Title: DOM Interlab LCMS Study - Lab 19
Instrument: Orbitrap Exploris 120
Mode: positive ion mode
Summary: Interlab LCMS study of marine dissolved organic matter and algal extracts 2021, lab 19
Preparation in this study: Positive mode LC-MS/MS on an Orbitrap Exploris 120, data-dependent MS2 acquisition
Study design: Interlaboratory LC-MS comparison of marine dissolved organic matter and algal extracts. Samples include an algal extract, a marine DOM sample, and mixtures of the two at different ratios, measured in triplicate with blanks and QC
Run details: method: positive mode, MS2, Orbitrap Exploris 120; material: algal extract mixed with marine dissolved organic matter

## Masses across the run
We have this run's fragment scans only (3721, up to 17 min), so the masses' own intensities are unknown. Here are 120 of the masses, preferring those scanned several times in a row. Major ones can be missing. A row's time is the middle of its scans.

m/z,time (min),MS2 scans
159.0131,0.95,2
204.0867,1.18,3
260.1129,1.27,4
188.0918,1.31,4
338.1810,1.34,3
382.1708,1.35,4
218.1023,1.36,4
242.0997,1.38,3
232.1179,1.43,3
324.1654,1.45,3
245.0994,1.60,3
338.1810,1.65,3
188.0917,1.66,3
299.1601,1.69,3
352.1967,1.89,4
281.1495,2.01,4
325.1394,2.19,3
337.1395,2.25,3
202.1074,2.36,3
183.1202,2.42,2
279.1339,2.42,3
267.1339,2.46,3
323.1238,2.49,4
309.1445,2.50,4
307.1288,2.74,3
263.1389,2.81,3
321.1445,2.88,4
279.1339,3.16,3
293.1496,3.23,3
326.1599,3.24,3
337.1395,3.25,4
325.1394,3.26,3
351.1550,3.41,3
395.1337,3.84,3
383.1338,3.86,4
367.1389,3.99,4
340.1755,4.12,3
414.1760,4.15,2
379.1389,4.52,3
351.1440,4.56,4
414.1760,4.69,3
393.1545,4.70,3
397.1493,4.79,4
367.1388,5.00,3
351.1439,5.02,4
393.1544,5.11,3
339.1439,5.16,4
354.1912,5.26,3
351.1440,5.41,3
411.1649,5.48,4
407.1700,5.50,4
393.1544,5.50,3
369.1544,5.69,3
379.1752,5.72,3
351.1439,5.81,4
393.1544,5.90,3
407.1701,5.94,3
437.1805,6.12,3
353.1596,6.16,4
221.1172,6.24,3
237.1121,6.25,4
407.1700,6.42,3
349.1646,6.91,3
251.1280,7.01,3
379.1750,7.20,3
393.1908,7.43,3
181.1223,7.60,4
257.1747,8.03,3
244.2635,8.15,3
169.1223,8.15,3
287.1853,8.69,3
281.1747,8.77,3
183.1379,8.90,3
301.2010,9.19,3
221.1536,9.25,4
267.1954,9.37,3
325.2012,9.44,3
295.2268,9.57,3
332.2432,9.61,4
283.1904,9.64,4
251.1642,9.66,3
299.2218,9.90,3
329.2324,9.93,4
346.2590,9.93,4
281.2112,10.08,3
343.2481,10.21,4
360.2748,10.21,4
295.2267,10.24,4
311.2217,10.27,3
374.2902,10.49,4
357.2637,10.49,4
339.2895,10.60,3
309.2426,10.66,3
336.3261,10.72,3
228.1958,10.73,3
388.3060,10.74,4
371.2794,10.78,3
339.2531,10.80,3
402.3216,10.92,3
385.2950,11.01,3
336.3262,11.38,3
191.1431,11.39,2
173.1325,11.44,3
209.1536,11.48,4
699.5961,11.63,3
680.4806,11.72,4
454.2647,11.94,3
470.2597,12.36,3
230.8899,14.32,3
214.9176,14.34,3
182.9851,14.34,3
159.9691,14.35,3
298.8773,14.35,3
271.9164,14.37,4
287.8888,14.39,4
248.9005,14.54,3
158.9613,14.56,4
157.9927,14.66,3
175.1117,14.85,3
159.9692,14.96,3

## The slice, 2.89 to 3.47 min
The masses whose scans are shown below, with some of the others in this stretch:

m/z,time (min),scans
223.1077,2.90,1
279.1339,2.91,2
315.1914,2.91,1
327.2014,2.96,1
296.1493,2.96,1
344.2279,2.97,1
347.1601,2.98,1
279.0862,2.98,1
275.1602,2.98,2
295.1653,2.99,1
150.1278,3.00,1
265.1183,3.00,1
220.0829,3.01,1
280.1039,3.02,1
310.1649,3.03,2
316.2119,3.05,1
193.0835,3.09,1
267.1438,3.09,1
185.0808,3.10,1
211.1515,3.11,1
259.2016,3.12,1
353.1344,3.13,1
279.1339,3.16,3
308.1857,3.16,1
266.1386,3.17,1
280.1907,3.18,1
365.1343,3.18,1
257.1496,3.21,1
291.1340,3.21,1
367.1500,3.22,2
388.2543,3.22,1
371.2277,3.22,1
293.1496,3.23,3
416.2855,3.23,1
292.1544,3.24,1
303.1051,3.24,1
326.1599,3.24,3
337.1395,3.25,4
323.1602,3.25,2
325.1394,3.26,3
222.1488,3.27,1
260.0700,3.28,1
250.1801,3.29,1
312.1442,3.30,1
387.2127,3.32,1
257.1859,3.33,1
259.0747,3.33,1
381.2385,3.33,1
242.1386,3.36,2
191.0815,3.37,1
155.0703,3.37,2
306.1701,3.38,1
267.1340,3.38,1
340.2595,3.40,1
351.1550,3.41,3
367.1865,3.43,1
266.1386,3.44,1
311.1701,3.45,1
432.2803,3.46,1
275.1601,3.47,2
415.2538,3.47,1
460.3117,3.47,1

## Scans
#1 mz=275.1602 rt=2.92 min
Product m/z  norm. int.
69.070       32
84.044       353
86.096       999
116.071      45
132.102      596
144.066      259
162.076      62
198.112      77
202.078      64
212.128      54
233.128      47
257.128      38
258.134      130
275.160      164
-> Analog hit: gamma-Glutamylleucine | CC(C)CC(N=C(O)CCC(N)C(=O)O)C(=O)O | [M+H]+ | delta +14.0157 | +CH2. (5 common, 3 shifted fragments) Likely C12H22N2O5, observed as [M+H]+. Reads as one more CH2 (methylated form or homolog).
Annotated peaks:
  84.044 = C4H6NO+
  86.096 = C5H12N+
  116.071 = C5H10NO2+
  132.102 = C6H14NO2+
  144.066 = C6H10NO3+
  198.112 = C10H16NO3+ (loss of C2H7NO2)
  212.128 = C11H18NO3+ (loss of CH5NO2)
  258.134 = C12H20NO5+ (loss of NH3)
  275.160 = C12H23N2O5+ precursor

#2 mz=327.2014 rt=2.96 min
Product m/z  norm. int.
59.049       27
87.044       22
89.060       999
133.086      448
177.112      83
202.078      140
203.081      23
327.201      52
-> Best structure, with high confidence: heptaethylene glycol, OCCOCCOCCOCCOCCOCCOCCO (C14H30O8, [M+H]+). Class: Organooxygen compounds.
Possible structures for C14H30O8 [M+H]+ (probability):
  heptaethylene glycol, OCCOCCOCCOCCOCCOCCOCCO 96%
  none of these 4%
Annotated peaks:
  89.060 = C4H9O2+ from *CCOCCO
  133.086 = C6H13O3+ from *CCOCCOCCO
  177.112 = C8H17O4+ from *CCOCCOCCOCCO
  327.201 = C14H31O8+ precursor

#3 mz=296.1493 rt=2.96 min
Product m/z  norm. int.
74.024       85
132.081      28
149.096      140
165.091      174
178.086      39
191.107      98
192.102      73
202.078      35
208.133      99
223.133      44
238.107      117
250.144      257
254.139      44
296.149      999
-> C15H22NO5+; most likely C15H21NO5 as [M+H]+. No structure assigned.
Annotated peaks:
  74.024 = C2H4NO2+
  132.081 = C9H10N+
  149.096 = C10H13O+
  165.091 = C10H13O2+
  178.086 = C10H12NO2+
  191.107 = C12H15O2+
  192.102 = C11H14NO2+
  208.133 = C12H18NO2+ (loss of C3H4O3)
  223.133 = C13H19O3+ (loss of C2H3NO2)
  238.107 = C12H16NO4+ (loss of C3H6O)
  250.144 = C14H20NO3+ (loss of CH2O2)
  254.139 = C13H20NO4+ (loss of C2H2O)
  296.149 = C15H22NO5+ precursor

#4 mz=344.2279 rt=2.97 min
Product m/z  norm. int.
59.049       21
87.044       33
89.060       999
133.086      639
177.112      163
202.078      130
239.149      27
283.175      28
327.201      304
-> Elutes with scan 2, and the two masses fit one molecule, C14H30O8, as [M+H]+ there and [M+NH4]+ here. Best structure, with high confidence: heptaethylene glycol, OCCOCCOCCOCCOCCOCCOCCO (C14H30O8, [M+NH4]+). Class: Organooxygen compounds.
Possible structures for C14H30O8 [M+NH4]+ (probability):
  heptaethylene glycol, OCCOCCOCCOCCOCCOCCOCCO 95%
  none of these 5%
Annotated peaks:
  89.060 = C4H9O2+ from *CCOCCO
  133.086 = C6H13O3+ from *CCOCCOCCO
  177.112 = C8H17O4+ from *CCOCCOCCOCCO
  327.201 = C14H31O8+ (loss of NH3)

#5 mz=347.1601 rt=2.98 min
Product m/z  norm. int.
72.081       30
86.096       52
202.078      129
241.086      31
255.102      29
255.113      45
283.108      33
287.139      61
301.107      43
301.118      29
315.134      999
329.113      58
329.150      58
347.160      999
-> C18H23N2O5+; most likely C18H22N2O5 as [M+H]+. No structure assigned.
Annotated peaks:
  86.096 = C5H12N+
  255.113 = C15H15N2O2+ (loss of C3H8O3)
  287.139 = C16H19N2O3+ (loss of C2H4O2)
  301.107 = C17H17O5+ (loss of CH6N2)
  315.134 = C17H19N2O4+ (loss of CH4O)
  329.150 = C18H21N2O4+ (loss of H2O)
  347.160 = C18H23N2O5+ precursor

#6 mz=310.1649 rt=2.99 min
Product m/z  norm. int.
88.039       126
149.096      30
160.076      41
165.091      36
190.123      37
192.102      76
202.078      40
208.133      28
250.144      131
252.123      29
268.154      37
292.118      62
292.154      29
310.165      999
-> Composition C16H24NO5+; not identified further.
Annotated peaks:
  88.039 = C3H6NO2+
  149.096 = C10H13O+
  160.076 = C10H10NO+
  165.091 = C10H13O2+
  190.123 = C12H16NO+
  192.102 = C11H14NO2+
  208.133 = C12H18NO2+
  250.144 = C14H20NO3+ (loss of C2H4O2)
  252.123 = C13H18NO4+ (loss of C3H6O)
  268.154 = C14H22NO4+ (loss of C2H2O)
  292.154 = C16H22NO4+ (loss of H2O)
  310.165 = C16H24NO5+ precursor

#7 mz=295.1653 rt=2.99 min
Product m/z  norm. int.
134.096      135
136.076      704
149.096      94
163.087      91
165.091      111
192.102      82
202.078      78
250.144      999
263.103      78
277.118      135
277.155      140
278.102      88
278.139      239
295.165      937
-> C15H23N2O4+; most likely C15H22N2O4 as [M+H]+. No structure assigned. Class: Carboxylic acids and derivatives.
Possible structures for C15H22N2O4 [M+H]+ (probability):
  H-Tyr-Ile-OH, CCC(C)C(NC(=O)C(N)Cc1ccc(O)cc1)C(=O)O 6%
  H-Tyr-Leu-OH, CC(C)CC(NC(=O)C(N)Cc1ccc(O)cc1)C(=O)O 5%
  none of these 89%
Annotated peaks:
  134.096 = C9H12N+
  136.076 = C8H10NO+
  149.096 = C10H13O+
  163.087 = C9H11N2O+
  165.091 = C10H13O2+
  192.102 = C11H14NO2+
  250.144 = C14H20NO3+ (loss of CH3NO)
  277.155 = C15H21N2O3+ (loss of H2O)
  278.139 = C15H20NO4+ (loss of NH3)
  295.165 = C15H23N2O4+ precursor

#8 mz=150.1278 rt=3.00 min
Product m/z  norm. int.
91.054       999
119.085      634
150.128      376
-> Composition C10H16N+; not identified further. Class: Benzene and substituted derivatives.
Annotated peaks:
  91.054 = C7H7+ (loss of C3H9N)
  119.085 = C9H11+ (loss of CH5N)
  150.128 = C10H16N+ precursor

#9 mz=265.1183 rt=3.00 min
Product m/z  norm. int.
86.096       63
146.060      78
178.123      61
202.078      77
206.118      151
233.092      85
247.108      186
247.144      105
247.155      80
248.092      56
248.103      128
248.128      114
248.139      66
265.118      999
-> Composition C13H17N2O4+; not identified further.
Annotated peaks:
  86.096 = C5H12N+
  146.060 = C9H8NO+
  178.123 = C11H16NO+ (loss of C2HNO3)
  206.118 = C12H16NO2+ (loss of CHNO2)
  233.092 = C12H13N2O3+ (loss of CH4O)
  247.108 = C13H15N2O3+ (loss of H2O)
  248.092 = C13H14NO4+ (loss of NH3)
  265.118 = C13H17N2O4+ precursor

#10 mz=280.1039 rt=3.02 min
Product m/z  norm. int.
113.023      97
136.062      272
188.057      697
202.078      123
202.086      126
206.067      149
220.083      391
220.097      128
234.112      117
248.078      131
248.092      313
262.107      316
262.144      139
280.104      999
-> C11H14N5O4+; most likely C11H13N5O4 as [M+H]+. No structure assigned.
Annotated peaks:
  113.023 = C5H5O3+
  136.062 = C5H6N5+
  188.057 = C8H6N5O+ (loss of C3H8O3)
  206.067 = C8H8N5O2+ (loss of C3H6O2)
  220.083 = C9H10N5O2+ (loss of C2H4O2)
  248.078 = C10H10N5O3+ (loss of CH4O)
  280.104 = C11H14N5O4+ precursor

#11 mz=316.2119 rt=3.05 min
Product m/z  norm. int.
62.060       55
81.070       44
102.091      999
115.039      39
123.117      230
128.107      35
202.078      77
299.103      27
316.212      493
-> C16H30NO5+; most likely C16H29NO5 as [M+H]+. No structure assigned. Class: Fatty Acyls.
Possible structures for C16H29NO5 [M+H]+ (probability):
  COC(=O)CCC(=O)OCCN1C(C)(C)CC(O)CC1(C)C 11%
  CC1(C)CC(OC(=O)CCCC(=O)O)CC(C)(C)N1CCO (in silico) 3%
  COC(=O)CCC(=O)OC1CC(C)(C)N(CCO)C(C)(C)C1 (in silico) 3%
  none of these 83%
Annotated peaks:
  62.060 = C2H8NO+
  81.070 = C6H9+
  102.091 = C5H12NO+
  123.117 = C9H15+
  316.212 = C16H30NO5+ precursor

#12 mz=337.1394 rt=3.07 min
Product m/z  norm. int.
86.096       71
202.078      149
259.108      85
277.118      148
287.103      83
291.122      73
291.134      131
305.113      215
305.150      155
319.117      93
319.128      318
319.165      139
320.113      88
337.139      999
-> Best ion formula, uncertain: C16H21N2O6+.
Annotated peaks:
  86.096 = C5H12N+
  259.108 = C14H15N2O3+ (loss of C2H6O3)
  277.118 = C14H17N2O4+ (loss of C2H4O2)
  287.103 = C15H15N2O4+
  291.134 = C15H19N2O4+ (loss of CH2O2)
  305.113 = C15H17N2O5+ (loss of CH4O)
  319.128 = C16H19N2O5+ (loss of H2O)
  320.113 = C16H18NO6+ (loss of NH3)
  337.139 = C16H21N2O6+ precursor

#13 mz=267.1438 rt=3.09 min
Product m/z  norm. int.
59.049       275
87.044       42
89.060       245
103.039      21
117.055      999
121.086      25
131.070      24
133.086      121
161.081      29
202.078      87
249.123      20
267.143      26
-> Level 3: related to the [M+H]+ ion of 2,5,8,11,14-Pentaoxahexadecan-16-ol, COCCOCCOCCOCCOCCO, with +O -H2 (+13.9793 Da). 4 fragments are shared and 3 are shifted. Likely C11H22O7, observed as [M+H]+. The link is tentative.
Annotated peaks:
  59.049 = C3H7O+
  87.044 = C4H7O2+
  89.060 = C4H9O2+
  103.039 = C4H7O3+
  117.055 = C5H9O3+
  133.086 = C6H13O3+
  161.081 = C7H13O4+
  267.143 = C11H23O7+ precursor

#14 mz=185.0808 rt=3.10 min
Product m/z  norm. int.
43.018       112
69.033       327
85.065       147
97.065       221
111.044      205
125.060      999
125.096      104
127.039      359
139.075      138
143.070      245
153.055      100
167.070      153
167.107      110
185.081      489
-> C9H13O4+; most likely C9H12O4 as [M+H]+. No structure assigned.
Annotated peaks:
  43.018 = C2H3O+
  69.033 = C4H5O+
  85.065 = C5H9O+
  97.065 = C6H9O+ (loss of C3H4O3)
  111.044 = C6H7O2+ (loss of C3H6O2)
  125.060 = C7H9O2+ (loss of C2H4O2)
  127.039 = C6H7O3+ (loss of C3H6O)
  139.075 = C8H11O2+ (loss of CH2O2)
  143.070 = C7H11O3+ (loss of C2H2O)
  153.055 = C8H9O3+ (loss of CH4O)
  167.070 = C9H11O3+ (loss of H2O)
  185.081 = C9H13O4+ precursor

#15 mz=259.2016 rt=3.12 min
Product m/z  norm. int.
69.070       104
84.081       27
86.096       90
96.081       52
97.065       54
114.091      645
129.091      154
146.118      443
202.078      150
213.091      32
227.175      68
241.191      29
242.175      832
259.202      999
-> C13H27N2O3+; most likely C13H26N2O3 as [M+H]+. No structure assigned.
Possible structures for C13H26N2O3 [M+H]+ (probability):
  methyl 6-(6-aminohexanoylamino)hexanoate, COC(=O)CCCCCNC(=O)CCCCCN (in silico) 14%
  none of these 86%
Annotated peaks:
  69.070 = C5H9+
  86.096 = C5H12N+
  96.081 = C6H10N+
  97.065 = C6H9O+
  114.091 = C6H12NO+
  129.091 = C7H13O2+
  146.118 = C7H16NO2+
  227.175 = C12H23N2O2+ (loss of CH4O)
  242.175 = C13H24NO3+ (loss of NH3)
  259.202 = C13H27N2O3+ precursor

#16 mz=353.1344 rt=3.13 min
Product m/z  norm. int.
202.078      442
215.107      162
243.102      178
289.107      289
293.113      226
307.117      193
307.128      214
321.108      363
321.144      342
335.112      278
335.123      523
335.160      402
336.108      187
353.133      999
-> Best ion formula, uncertain: C16H21N2O7+.
Annotated peaks:
  215.107 = C14H15O2+
  243.102 = C15H15O3+
  293.113 = C14H17N2O5+ (loss of C2H4O2)
  307.128 = C15H19N2O5+ (loss of CH2O2)
  321.108 = C15H17N2O6+ (loss of CH4O)
  335.123 = C16H19N2O6+ (loss of H2O)
  336.108 = C16H18NO7+ (loss of NH3)
  353.133 = C16H21N2O7+ precursor

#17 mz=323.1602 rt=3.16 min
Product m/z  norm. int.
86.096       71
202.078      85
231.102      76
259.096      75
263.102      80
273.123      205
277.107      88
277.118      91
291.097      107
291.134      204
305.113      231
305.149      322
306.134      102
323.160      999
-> Best ion formula, uncertain: C16H23N2O5+.
Annotated peaks:
  86.096 = C5H12N+
  231.102 = C14H15O3+ (loss of C2H8N2O2)
  259.096 = C15H15O4+
  263.102 = C13H15N2O4+ (loss of C3H8O)
  273.123 = C15H17N2O3+
  277.107 = C15H17O5+ (loss of CH6N2)
  277.118 = C14H17N2O4+ (loss of C2H6O)
  291.134 = C15H19N2O4+ (loss of CH4O)
  305.149 = C16H21N2O4+ (loss of H2O)
  306.134 = C16H20NO5+ (loss of NH3)
  323.160 = C16H23N2O5+ precursor

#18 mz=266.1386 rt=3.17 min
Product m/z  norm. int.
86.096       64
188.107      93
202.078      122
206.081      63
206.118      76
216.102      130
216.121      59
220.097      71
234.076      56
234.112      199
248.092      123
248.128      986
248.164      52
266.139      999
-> Composition C14H20NO4+; not identified further.
Annotated peaks:
  86.096 = C5H12N+
  188.107 = C12H14NO+ (loss of C2H6O3)
  206.081 = C11H12NO3+ (loss of C3H8O)
  206.118 = C12H16NO2+ (loss of C2H4O2)
  216.102 = C13H14NO2+
  220.097 = C12H14NO3+ (loss of C2H6O)
  234.112 = C13H16NO3+ (loss of CH4O)
  248.128 = C14H18NO3+ (loss of H2O)
  266.139 = C14H20NO4+ precursor

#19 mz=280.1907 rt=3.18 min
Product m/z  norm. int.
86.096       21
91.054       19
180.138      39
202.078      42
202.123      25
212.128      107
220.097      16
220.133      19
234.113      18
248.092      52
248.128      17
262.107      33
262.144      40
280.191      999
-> Best ion formula, uncertain: C16H26NO3+.
Annotated peaks:
  86.096 = C5H12N+
  91.054 = C7H7+
  180.138 = C11H18NO+
  202.123 = C13H16NO+
  212.128 = C11H18NO3+ (loss of C5H8)
  220.133 = C13H18NO2+ (loss of C3H8O)
  280.191 = C16H26NO3+ precursor

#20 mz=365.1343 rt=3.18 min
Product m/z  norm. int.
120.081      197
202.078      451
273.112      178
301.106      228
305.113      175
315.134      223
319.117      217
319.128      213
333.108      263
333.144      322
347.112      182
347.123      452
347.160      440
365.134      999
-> Neutral losses: H2O to 347.123, CH4O to 333.108, CH2O2 to 319.128, C2H4O2 to 305.113. Low-mass fragments fit 120.081 C8H10N+.

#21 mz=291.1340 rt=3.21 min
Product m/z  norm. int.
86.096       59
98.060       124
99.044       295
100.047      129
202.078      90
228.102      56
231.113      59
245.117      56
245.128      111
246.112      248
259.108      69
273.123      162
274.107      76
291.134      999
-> Composition C15H19N2O4+; not identified further.
Annotated peaks:
  86.096 = C5H12N+
  98.060 = C5H8NO+
  99.044 = C5H7O2+
  228.102 = C14H14NO2+ (loss of CH5NO2)
  231.113 = C13H15N2O2+ (loss of C2H4O2)
  245.128 = C14H17N2O2+ (loss of CH2O2)
  246.112 = C14H16NO3+ (loss of CH3NO)
  259.108 = C14H15N2O3+ (loss of CH4O)
  273.123 = C15H17N2O3+ (loss of H2O)
  274.107 = C15H16NO4+ (loss of NH3)
  291.134 = C15H19N2O4+ precursor

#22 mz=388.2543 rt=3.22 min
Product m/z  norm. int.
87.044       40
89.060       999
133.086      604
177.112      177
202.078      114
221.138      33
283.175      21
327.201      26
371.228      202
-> Best structure, with high confidence: Octaethylene glycol, OCCOCCOCCOCCOCCOCCOCCOCCO (C16H34O9, [M+NH4]+). Class: Organooxygen compounds.
Possible structures for C16H34O9 [M+NH4]+ (probability):
  Octaethylene glycol, OCCOCCOCCOCCOCCOCCOCCOCCO 90%
  none of these 10%
Annotated peaks:
  89.060 = C4H9O2+ from *CCOCCO
  133.086 = C6H13O3+ from *CCOCCOCCO
  177.112 = C8H17O4+ from *CCOCCOCCOCCO
  371.228 = C16H35O9+ (loss of NH3)

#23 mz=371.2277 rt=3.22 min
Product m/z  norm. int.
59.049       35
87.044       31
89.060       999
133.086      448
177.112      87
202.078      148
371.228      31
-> Elutes with scan 22, and the two masses fit one molecule, C16H34O9, as [M+NH4]+ there and [M+H]+ here. Best structure, with high confidence: Octaethylene glycol, OCCOCCOCCOCCOCCOCCOCCOCCO (C16H34O9, [M+H]+).
Possible structures for C16H34O9 [M+H]+ (probability):
  Octaethylene glycol, OCCOCCOCCOCCOCCOCCOCCOCCO 90%
  none of these 10%
Annotated peaks:
  89.060 = C4H9O2+ from *CCOCCO
  133.086 = C6H13O3+ from *CCOCCOCCO
  177.112 = C8H17O4+ from *CCOCCOCCOCCO
  371.228 = C16H35O9+ precursor

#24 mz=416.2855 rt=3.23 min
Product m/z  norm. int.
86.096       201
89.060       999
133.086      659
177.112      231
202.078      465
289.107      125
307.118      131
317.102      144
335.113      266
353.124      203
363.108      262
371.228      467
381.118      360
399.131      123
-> Composition C18H42NO9+; not identified further.
Annotated peaks:
  89.060 = C4H9O2+
  133.086 = C6H13O3+
  177.112 = C8H17O4+
  371.228 = C16H35O9+ (loss of C2H7N)

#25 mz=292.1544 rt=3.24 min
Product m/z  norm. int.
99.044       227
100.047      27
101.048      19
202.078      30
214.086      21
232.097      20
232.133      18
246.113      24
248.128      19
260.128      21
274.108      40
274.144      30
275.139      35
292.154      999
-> Composition C16H22NO4+; not identified further.
Annotated peaks:
  99.044 = C5H7O2+
  214.086 = C13H12NO2+
  232.097 = C13H14NO3+ (loss of C3H8O)
  232.133 = C14H18NO2+ (loss of C2H4O2)
  246.113 = C14H16NO3+ (loss of C2H6O)
  248.128 = C14H18NO3+ (loss of C2H4O)
  260.128 = C15H18NO3+ (loss of CH4O)
  274.144 = C16H20NO3+ (loss of H2O)
  292.154 = C16H22NO4+ precursor

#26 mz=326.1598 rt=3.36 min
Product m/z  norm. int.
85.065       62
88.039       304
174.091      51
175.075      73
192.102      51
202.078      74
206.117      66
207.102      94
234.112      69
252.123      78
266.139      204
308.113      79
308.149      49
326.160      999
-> C16H24NO6+; most likely C16H23NO6 as [M+H]+. No structure assigned.
Annotated peaks:
  85.065 = C5H9O+
  88.039 = C3H6NO2+
  174.091 = C11H12NO+
  175.075 = C11H11O2+
  192.102 = C11H14NO2+
  206.117 = C12H16NO2+
  207.102 = C12H15O3+
  234.112 = C13H16NO3+ (loss of C3H8O3)
  252.123 = C13H18NO4+ (loss of C3H6O2)
  266.139 = C14H20NO4+ (loss of C2H4O2)
  308.149 = C16H22NO5+ (loss of H2O)
  326.160 = C16H24NO6+ precursor

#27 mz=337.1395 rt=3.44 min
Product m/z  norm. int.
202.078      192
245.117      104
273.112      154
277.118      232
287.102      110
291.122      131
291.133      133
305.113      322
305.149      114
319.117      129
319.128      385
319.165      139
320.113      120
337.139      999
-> Composition C16H21N2O6+; not identified further.
Annotated peaks:
  245.117 = C15H17O3+ (loss of CH4N2O3)
  277.118 = C14H17N2O4+ (loss of C2H4O2)
  287.102 = C15H15N2O4+
  291.133 = C15H19N2O4+ (loss of CH2O2)
  305.113 = C15H17N2O5+ (loss of CH4O)
  319.128 = C16H19N2O5+ (loss of H2O)
  320.113 = C16H18NO6+ (loss of NH3)
  337.139 = C16H21N2O6+ precursor

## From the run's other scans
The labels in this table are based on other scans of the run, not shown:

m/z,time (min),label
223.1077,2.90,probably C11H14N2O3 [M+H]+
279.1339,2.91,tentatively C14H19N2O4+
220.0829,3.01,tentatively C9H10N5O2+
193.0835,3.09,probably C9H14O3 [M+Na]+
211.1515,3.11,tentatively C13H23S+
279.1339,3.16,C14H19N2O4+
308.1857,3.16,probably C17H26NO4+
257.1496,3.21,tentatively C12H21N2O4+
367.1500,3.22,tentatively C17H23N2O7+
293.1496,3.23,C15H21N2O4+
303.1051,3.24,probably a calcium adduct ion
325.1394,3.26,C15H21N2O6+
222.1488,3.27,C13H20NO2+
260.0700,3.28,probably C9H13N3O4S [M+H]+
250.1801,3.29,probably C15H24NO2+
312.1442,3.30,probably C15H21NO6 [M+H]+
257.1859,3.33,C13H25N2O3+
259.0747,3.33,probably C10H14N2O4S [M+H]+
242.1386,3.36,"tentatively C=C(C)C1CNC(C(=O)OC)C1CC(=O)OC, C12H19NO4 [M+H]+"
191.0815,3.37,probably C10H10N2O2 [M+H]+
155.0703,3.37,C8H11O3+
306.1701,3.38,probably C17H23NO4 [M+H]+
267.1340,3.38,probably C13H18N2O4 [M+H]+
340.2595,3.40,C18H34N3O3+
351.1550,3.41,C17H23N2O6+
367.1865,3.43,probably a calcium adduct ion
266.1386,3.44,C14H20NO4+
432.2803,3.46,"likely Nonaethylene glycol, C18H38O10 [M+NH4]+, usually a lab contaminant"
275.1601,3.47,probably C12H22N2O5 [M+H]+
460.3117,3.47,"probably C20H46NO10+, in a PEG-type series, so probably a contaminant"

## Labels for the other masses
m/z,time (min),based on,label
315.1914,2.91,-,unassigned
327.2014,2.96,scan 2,"heptaethylene glycol, C14H30O8 [M+H]+, usually a lab contaminant"
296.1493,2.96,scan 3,probably C15H21NO5 [M+H]+
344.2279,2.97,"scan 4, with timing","probably [M+NH4]+ of the molecule that gives 327.2014 (heptaethylene glycol), usually a lab contaminant"
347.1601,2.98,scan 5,probably C18H22N2O5 [M+H]+
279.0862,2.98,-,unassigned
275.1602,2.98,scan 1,probably C12H22N2O5 [M+H]+
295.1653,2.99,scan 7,probably C15H22N2O4 [M+H]+
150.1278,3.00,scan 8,C10H16N+
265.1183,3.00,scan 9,C13H17N2O4+
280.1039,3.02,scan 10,probably C11H13N5O4 [M+H]+
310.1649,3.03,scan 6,C16H24NO5+
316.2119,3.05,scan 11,probably C16H29NO5 [M+H]+
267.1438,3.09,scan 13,probably C11H22O7 [M+H]+
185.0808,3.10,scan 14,probably C9H12O4 [M+H]+
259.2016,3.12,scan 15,probably C13H26N2O3 [M+H]+
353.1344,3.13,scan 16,tentatively C16H21N2O7+
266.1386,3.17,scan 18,C14H20NO4+
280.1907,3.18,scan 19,tentatively C16H26NO3+
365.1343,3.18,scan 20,unassigned
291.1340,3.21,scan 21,C15H19N2O4+
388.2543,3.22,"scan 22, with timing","probably [M+NH4]+ of the molecule that gives 371.2277 (Octaethylene glycol), usually a lab contaminant"
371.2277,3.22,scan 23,"Octaethylene glycol, C16H34O9 [M+H]+, usually a lab contaminant"
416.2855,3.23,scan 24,"C18H42NO9+, in a PEG-type series, so probably a contaminant"
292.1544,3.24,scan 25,C16H22NO4+
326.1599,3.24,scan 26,probably C16H23NO6 [M+H]+
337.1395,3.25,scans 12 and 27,tentatively C16H21N2O6+
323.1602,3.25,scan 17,tentatively C16H23N2O5+
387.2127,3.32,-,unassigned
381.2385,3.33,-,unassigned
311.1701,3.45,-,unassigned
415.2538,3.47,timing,"probably [M+H]+ of the molecule that gives 432.2803 (likely Nonaethylene glycol), usually a lab contaminant"

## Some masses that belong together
- At 2.96 min, 2 masses probably come from one molecule, heptaethylene glycol (C14H30O8), usually a lab contaminant: 327.2014 [M+H]+ and 344.2279 [M+NH4]+.
- At 3.22 min, 2 masses probably come from one molecule, Octaethylene glycol (C16H34O9), usually a lab contaminant: 371.2277 [M+H]+ and 388.2543 [M+NH4]+.
- At 3.46 min, 2 masses probably come from one molecule, likely Nonaethylene glycol (C18H38O10), usually a lab contaminant: 432.2803 [M+NH4]+ and 415.2538 [M+H]+.